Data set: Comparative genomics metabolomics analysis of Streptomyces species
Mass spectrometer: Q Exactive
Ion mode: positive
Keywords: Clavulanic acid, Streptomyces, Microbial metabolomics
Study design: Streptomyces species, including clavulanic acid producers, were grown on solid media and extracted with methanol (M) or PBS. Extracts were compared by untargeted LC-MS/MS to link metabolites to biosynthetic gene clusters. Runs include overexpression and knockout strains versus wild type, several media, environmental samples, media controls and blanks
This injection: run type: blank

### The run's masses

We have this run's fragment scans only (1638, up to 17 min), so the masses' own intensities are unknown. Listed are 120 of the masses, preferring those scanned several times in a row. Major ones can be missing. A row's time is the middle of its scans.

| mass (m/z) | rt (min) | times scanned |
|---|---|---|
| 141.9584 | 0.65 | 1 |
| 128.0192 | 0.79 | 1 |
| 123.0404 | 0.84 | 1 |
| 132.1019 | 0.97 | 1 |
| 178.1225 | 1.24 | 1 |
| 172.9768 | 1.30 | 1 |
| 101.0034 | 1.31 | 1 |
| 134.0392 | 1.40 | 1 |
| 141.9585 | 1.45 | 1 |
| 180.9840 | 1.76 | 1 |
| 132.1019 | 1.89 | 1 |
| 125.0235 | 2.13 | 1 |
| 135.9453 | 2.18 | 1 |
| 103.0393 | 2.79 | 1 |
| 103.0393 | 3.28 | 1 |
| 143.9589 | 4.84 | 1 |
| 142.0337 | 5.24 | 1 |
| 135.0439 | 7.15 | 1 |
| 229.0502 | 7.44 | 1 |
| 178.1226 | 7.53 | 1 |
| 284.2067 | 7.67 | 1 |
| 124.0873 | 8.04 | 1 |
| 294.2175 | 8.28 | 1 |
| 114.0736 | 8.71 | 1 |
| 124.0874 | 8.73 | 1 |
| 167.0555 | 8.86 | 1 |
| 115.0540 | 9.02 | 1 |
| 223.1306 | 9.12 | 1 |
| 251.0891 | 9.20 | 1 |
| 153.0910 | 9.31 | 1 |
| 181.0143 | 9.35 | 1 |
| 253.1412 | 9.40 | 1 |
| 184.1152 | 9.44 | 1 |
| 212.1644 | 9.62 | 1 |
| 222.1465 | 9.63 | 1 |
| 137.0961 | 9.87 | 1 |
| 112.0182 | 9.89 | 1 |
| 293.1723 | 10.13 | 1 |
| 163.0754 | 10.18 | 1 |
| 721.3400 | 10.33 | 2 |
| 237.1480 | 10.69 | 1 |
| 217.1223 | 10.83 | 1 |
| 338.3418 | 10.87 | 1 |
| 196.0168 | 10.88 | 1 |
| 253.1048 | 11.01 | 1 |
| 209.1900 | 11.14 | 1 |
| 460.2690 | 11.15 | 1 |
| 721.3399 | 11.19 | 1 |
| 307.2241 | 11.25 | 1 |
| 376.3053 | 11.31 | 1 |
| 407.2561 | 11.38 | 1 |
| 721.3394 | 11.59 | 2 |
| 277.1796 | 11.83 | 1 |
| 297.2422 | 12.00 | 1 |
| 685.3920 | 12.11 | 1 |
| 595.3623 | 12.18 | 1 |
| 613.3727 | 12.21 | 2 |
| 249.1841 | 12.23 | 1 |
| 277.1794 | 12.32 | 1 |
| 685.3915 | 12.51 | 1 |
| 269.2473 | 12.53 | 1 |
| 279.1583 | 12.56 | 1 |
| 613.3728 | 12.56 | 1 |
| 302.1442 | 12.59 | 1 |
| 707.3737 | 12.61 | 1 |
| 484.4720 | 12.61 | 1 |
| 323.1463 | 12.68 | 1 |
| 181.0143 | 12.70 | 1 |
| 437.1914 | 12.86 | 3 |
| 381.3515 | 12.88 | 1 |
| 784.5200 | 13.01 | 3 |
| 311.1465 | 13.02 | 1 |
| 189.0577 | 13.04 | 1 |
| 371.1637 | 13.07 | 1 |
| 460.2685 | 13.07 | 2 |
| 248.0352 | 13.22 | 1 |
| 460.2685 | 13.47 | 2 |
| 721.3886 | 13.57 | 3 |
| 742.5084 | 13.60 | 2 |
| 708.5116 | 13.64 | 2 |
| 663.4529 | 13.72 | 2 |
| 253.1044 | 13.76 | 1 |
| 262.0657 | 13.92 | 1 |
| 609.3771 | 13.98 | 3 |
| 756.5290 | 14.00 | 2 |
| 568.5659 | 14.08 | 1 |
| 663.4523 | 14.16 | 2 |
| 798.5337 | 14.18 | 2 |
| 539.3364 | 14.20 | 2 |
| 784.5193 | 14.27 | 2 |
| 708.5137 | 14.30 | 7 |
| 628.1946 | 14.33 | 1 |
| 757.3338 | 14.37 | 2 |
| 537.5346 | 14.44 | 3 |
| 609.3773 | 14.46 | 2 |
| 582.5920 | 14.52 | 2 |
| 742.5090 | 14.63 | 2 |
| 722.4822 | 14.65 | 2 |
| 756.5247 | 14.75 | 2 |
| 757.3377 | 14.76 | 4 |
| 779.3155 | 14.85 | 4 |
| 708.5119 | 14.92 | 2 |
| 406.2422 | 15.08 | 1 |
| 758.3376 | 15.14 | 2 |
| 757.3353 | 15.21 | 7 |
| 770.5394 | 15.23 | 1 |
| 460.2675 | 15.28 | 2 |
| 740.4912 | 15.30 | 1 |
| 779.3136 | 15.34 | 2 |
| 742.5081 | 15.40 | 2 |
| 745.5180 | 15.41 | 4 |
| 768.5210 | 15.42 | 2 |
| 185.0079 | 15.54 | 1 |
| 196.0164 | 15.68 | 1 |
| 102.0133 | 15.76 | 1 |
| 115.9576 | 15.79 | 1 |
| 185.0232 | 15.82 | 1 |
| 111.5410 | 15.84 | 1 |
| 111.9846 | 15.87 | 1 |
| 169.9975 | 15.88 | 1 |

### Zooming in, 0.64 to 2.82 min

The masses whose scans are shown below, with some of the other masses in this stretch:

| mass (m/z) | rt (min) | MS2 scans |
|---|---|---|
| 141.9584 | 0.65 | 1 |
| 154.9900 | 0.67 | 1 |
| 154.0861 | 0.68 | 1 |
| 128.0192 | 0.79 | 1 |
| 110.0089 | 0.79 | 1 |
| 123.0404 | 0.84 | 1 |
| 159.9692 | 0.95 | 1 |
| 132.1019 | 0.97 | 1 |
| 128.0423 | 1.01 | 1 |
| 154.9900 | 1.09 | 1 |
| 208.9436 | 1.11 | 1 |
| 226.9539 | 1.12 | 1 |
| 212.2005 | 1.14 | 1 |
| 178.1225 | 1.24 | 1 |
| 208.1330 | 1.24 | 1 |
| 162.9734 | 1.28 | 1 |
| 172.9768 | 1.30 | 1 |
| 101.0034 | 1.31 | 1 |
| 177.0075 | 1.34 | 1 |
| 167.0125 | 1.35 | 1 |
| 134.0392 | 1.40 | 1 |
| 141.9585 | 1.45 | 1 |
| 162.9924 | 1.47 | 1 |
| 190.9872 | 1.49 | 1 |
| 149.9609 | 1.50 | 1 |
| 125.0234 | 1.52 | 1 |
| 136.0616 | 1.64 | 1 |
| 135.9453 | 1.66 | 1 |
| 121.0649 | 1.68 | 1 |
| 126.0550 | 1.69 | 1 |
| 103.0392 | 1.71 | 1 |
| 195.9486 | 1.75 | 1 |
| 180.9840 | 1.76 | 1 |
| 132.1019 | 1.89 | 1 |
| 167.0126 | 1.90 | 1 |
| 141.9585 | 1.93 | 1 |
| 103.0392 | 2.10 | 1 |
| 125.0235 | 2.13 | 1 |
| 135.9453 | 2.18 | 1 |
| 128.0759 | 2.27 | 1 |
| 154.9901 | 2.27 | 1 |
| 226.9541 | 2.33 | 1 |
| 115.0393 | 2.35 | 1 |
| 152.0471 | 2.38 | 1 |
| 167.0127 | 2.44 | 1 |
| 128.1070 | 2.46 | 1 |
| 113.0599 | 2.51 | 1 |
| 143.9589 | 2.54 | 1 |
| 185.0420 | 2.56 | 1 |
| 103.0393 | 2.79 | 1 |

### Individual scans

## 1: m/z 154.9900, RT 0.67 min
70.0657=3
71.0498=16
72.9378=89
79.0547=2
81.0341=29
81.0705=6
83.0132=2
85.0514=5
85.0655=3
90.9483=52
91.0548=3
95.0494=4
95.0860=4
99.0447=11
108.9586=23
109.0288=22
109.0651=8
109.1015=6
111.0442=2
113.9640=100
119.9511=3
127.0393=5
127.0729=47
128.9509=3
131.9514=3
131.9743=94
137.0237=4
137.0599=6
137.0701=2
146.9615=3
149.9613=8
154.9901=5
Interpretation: Reads as inorganic or metal-containing ion.

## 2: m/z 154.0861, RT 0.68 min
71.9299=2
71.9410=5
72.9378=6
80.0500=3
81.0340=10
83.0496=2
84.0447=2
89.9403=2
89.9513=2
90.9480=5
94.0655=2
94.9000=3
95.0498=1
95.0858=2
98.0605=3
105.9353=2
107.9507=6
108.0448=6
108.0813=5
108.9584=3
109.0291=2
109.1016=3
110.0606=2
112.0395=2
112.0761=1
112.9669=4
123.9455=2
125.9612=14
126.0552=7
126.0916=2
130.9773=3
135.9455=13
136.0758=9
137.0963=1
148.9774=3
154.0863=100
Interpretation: Ion formula C8H12NO2+; adduct and structure open. A better scan would help confirm this.

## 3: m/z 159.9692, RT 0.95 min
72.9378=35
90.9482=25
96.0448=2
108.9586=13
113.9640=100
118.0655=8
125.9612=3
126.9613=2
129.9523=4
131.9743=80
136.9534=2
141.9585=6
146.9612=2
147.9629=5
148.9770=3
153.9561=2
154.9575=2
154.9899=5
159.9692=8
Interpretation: Reads as inorganic or metal-containing ion.

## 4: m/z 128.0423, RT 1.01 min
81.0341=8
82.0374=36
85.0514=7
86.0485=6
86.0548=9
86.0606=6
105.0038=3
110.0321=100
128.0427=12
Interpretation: Ion formula C6H7O3+; adduct and structure open. What was isolated is the M+1 isotope of that ion.

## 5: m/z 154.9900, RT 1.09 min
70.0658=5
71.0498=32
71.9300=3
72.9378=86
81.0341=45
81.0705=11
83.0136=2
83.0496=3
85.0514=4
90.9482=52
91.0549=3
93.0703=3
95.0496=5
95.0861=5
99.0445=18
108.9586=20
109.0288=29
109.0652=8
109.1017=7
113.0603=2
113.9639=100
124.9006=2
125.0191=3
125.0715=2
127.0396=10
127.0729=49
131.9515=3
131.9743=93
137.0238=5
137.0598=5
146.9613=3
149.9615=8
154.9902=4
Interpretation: Reads as inorganic or metal-containing ion.

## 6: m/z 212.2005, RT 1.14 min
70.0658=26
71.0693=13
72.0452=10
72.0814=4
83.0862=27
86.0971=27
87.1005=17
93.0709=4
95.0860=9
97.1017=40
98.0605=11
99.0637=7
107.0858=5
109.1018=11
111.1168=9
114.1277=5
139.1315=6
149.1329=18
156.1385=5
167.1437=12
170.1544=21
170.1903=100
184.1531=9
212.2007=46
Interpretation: Ion C13H26NO+, likely [M+H]+ of C13H25NO; structure open.
Fragment ions: m/z 212.2007 C13H26NO+ precursor | m/z 170.1903 C11H24N+ | m/z 170.1544 C10H20NO+ | m/z 167.1437 C11H19O+ | m/z 156.1385 C9H18NO+ | m/z 149.1329 C11H17+ | m/z 114.1277 C7H16N+ | m/z 111.1168 C8H15+ | m/z 109.1018 C8H13+ | m/z 107.0858 C8H11+ | m/z 98.0605 C5H8NO+ | m/z 97.1017 C7H13+ | m/z 95.0860 C7H11+ | m/z 93.0709 C7H9+ | m/z 86.0971 C5H12N+ | m/z 83.0862 C6H11+ | m/z 72.0814 C4H10N+ | m/z 72.0452 C3H6NO+ | m/z 70.0658 C4H8N+
Candidates for C13H25NO [M+H]+, with the chance of each: N-undec-10-enylacetamide, C=CCCCCCCCCCNC(C)=O 0.16 | something else 0.84

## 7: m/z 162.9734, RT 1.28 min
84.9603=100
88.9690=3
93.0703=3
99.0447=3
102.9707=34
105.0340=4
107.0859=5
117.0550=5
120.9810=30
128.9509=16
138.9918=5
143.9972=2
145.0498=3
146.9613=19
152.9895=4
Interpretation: Reads as inorganic or metal-containing ion.

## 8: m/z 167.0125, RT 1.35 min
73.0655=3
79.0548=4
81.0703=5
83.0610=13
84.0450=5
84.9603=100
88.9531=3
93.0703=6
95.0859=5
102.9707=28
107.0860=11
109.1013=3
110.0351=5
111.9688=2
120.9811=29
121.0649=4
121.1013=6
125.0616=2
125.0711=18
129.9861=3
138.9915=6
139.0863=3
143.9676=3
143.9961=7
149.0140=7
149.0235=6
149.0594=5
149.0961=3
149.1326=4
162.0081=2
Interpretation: No confident match or formula.

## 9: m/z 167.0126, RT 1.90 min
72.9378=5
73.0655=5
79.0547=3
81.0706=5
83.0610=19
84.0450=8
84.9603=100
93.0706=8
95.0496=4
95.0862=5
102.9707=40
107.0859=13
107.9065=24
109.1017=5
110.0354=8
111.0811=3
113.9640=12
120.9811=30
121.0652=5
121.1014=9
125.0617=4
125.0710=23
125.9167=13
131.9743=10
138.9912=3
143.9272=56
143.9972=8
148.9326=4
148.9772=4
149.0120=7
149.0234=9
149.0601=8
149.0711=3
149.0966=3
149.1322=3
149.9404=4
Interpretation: No confident match or formula.

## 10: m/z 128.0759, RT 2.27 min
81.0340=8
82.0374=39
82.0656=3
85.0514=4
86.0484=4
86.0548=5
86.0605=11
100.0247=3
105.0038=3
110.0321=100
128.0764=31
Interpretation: Unassigned.

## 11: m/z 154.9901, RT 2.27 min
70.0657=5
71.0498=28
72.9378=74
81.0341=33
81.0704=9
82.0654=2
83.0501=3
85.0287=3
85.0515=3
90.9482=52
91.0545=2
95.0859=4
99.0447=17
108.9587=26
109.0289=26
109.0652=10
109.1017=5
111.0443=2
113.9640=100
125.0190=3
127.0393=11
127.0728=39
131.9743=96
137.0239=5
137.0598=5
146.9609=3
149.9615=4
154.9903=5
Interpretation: Reads as inorganic or metal-containing ion.

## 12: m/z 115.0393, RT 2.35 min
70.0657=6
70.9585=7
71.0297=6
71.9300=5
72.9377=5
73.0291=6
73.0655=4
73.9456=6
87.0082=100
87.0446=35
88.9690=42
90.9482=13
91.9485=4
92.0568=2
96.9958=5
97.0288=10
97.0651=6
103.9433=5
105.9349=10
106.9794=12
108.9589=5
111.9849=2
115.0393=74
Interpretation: Ion C5H7O3+, likely [M+H]+ of C5H6O3; structure open. A better scan would help confirm this.
Fragment ions: m/z 115.0393 C5H7O3+ precursor | m/z 97.0288 C5H5O2+ | m/z 87.0446 C4H7O2+ | m/z 87.0082 C3H3O3+ | m/z 73.0291 C3H5O2+

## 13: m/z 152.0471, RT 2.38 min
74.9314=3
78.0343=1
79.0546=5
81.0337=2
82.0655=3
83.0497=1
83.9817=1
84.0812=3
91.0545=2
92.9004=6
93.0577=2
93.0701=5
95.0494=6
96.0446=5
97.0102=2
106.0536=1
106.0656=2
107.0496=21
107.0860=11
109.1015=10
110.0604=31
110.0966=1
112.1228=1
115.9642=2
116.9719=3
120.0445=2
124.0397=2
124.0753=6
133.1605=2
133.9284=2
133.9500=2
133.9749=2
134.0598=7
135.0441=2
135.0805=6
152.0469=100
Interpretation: Small ions: 124.0397 C6H6NO2+, 107.0496 C7H7O+, 96.0446 C5H6NO+, 95.0494 C6H7O+, 91.0545 C7H7+, 84.0812 C5H10N+, 79.0546 C6H7+.

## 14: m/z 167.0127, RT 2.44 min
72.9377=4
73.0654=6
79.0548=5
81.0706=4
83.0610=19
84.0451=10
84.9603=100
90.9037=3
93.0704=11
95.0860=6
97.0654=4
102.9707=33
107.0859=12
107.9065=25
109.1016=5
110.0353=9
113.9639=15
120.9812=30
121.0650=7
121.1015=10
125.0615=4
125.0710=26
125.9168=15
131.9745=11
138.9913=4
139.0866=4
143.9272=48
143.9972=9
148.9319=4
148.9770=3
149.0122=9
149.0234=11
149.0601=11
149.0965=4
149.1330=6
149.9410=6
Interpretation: No confident match or formula.

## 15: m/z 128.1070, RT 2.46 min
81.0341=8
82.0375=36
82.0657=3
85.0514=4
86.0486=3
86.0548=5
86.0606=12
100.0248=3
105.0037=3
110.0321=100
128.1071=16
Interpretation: Best ion formula, uncertain: C7H14NO+. Much of the strong signal is not assigned to this ion.

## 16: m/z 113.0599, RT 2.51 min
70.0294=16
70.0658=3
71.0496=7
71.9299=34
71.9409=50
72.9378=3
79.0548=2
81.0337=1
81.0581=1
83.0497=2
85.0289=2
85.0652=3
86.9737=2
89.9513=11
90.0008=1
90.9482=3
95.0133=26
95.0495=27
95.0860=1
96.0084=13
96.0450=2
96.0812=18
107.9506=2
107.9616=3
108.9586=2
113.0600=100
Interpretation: Best ion formula, uncertain: C6H9O2+.

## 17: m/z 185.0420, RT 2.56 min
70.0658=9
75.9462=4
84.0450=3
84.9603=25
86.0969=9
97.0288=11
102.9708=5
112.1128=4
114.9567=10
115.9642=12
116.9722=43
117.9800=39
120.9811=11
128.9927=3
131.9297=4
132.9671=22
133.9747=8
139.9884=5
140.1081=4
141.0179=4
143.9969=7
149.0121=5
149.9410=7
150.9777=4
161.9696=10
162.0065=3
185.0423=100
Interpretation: Reads as inorganic or metal-containing ion.

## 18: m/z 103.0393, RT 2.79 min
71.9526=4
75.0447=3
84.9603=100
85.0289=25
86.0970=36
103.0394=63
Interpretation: Mass differences fit H2O to 85.0289. Small ions: 85.0289 C4H5O2+.

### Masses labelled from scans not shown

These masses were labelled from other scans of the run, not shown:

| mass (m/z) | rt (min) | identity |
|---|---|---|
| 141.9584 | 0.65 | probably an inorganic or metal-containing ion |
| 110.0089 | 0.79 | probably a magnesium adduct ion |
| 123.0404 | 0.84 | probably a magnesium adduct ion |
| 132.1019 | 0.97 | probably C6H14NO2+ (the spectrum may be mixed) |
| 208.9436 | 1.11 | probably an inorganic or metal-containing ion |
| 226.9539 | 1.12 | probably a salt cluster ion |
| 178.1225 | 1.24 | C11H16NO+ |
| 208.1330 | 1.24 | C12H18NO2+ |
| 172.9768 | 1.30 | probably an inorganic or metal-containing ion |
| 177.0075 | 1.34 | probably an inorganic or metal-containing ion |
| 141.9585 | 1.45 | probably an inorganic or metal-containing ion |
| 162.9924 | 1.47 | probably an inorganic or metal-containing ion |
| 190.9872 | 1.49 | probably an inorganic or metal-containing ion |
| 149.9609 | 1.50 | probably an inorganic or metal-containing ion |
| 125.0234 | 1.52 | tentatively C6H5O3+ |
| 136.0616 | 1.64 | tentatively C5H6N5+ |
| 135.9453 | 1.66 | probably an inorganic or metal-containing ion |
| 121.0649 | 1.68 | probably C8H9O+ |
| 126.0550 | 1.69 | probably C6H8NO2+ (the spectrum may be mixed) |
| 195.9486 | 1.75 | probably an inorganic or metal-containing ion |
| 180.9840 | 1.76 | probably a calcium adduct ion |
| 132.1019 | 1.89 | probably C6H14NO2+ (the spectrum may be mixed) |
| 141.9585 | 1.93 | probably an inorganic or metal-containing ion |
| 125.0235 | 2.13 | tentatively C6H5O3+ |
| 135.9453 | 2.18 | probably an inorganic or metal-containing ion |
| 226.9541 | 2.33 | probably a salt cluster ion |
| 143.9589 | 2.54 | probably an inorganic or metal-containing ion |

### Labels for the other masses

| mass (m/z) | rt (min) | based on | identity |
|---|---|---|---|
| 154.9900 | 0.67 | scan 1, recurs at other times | probably an inorganic or metal-containing ion (perhaps background, or a peak's tail) |
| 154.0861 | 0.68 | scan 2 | probably C8H12NO2+ |
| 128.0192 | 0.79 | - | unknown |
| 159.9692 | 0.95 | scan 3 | probably an inorganic or metal-containing ion |
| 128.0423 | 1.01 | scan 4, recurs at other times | perhaps an isotope peak of C6H7O3+ (perhaps background, or a peak's tail) |
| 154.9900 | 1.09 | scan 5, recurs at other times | probably an inorganic or metal-containing ion (perhaps background, or a peak's tail) |
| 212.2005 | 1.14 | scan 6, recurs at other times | probably C13H25NO [M+H]+ (perhaps background, or a peak's tail) |
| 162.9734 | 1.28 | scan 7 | probably an inorganic or metal-containing ion |
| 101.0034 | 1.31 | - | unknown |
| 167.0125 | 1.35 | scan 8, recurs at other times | unknown (perhaps background, or a peak's tail) |
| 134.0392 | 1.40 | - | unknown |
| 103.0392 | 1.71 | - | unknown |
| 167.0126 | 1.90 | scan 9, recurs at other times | unknown (perhaps background, or a peak's tail) |
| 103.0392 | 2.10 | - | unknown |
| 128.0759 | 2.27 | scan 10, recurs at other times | unknown (perhaps background, or a peak's tail) |
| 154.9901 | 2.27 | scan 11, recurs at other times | probably an inorganic or metal-containing ion (perhaps background, or a peak's tail) |
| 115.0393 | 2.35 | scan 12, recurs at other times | probably C5H6O3 [M+H]+ (perhaps background, or a peak's tail) |
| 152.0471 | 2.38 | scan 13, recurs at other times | unknown (perhaps background, or a peak's tail) |
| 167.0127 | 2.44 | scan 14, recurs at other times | unknown (perhaps background, or a peak's tail) |
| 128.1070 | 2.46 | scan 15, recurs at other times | tentatively C7H14NO+ (the spectrum may be mixed) (perhaps background, or a peak's tail) |
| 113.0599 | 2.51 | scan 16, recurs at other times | tentatively C6H9O2+ (perhaps background, or a peak's tail) |
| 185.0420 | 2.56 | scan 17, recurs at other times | probably an inorganic or metal-containing ion (perhaps background, or a peak's tail) |
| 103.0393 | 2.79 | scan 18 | unknown |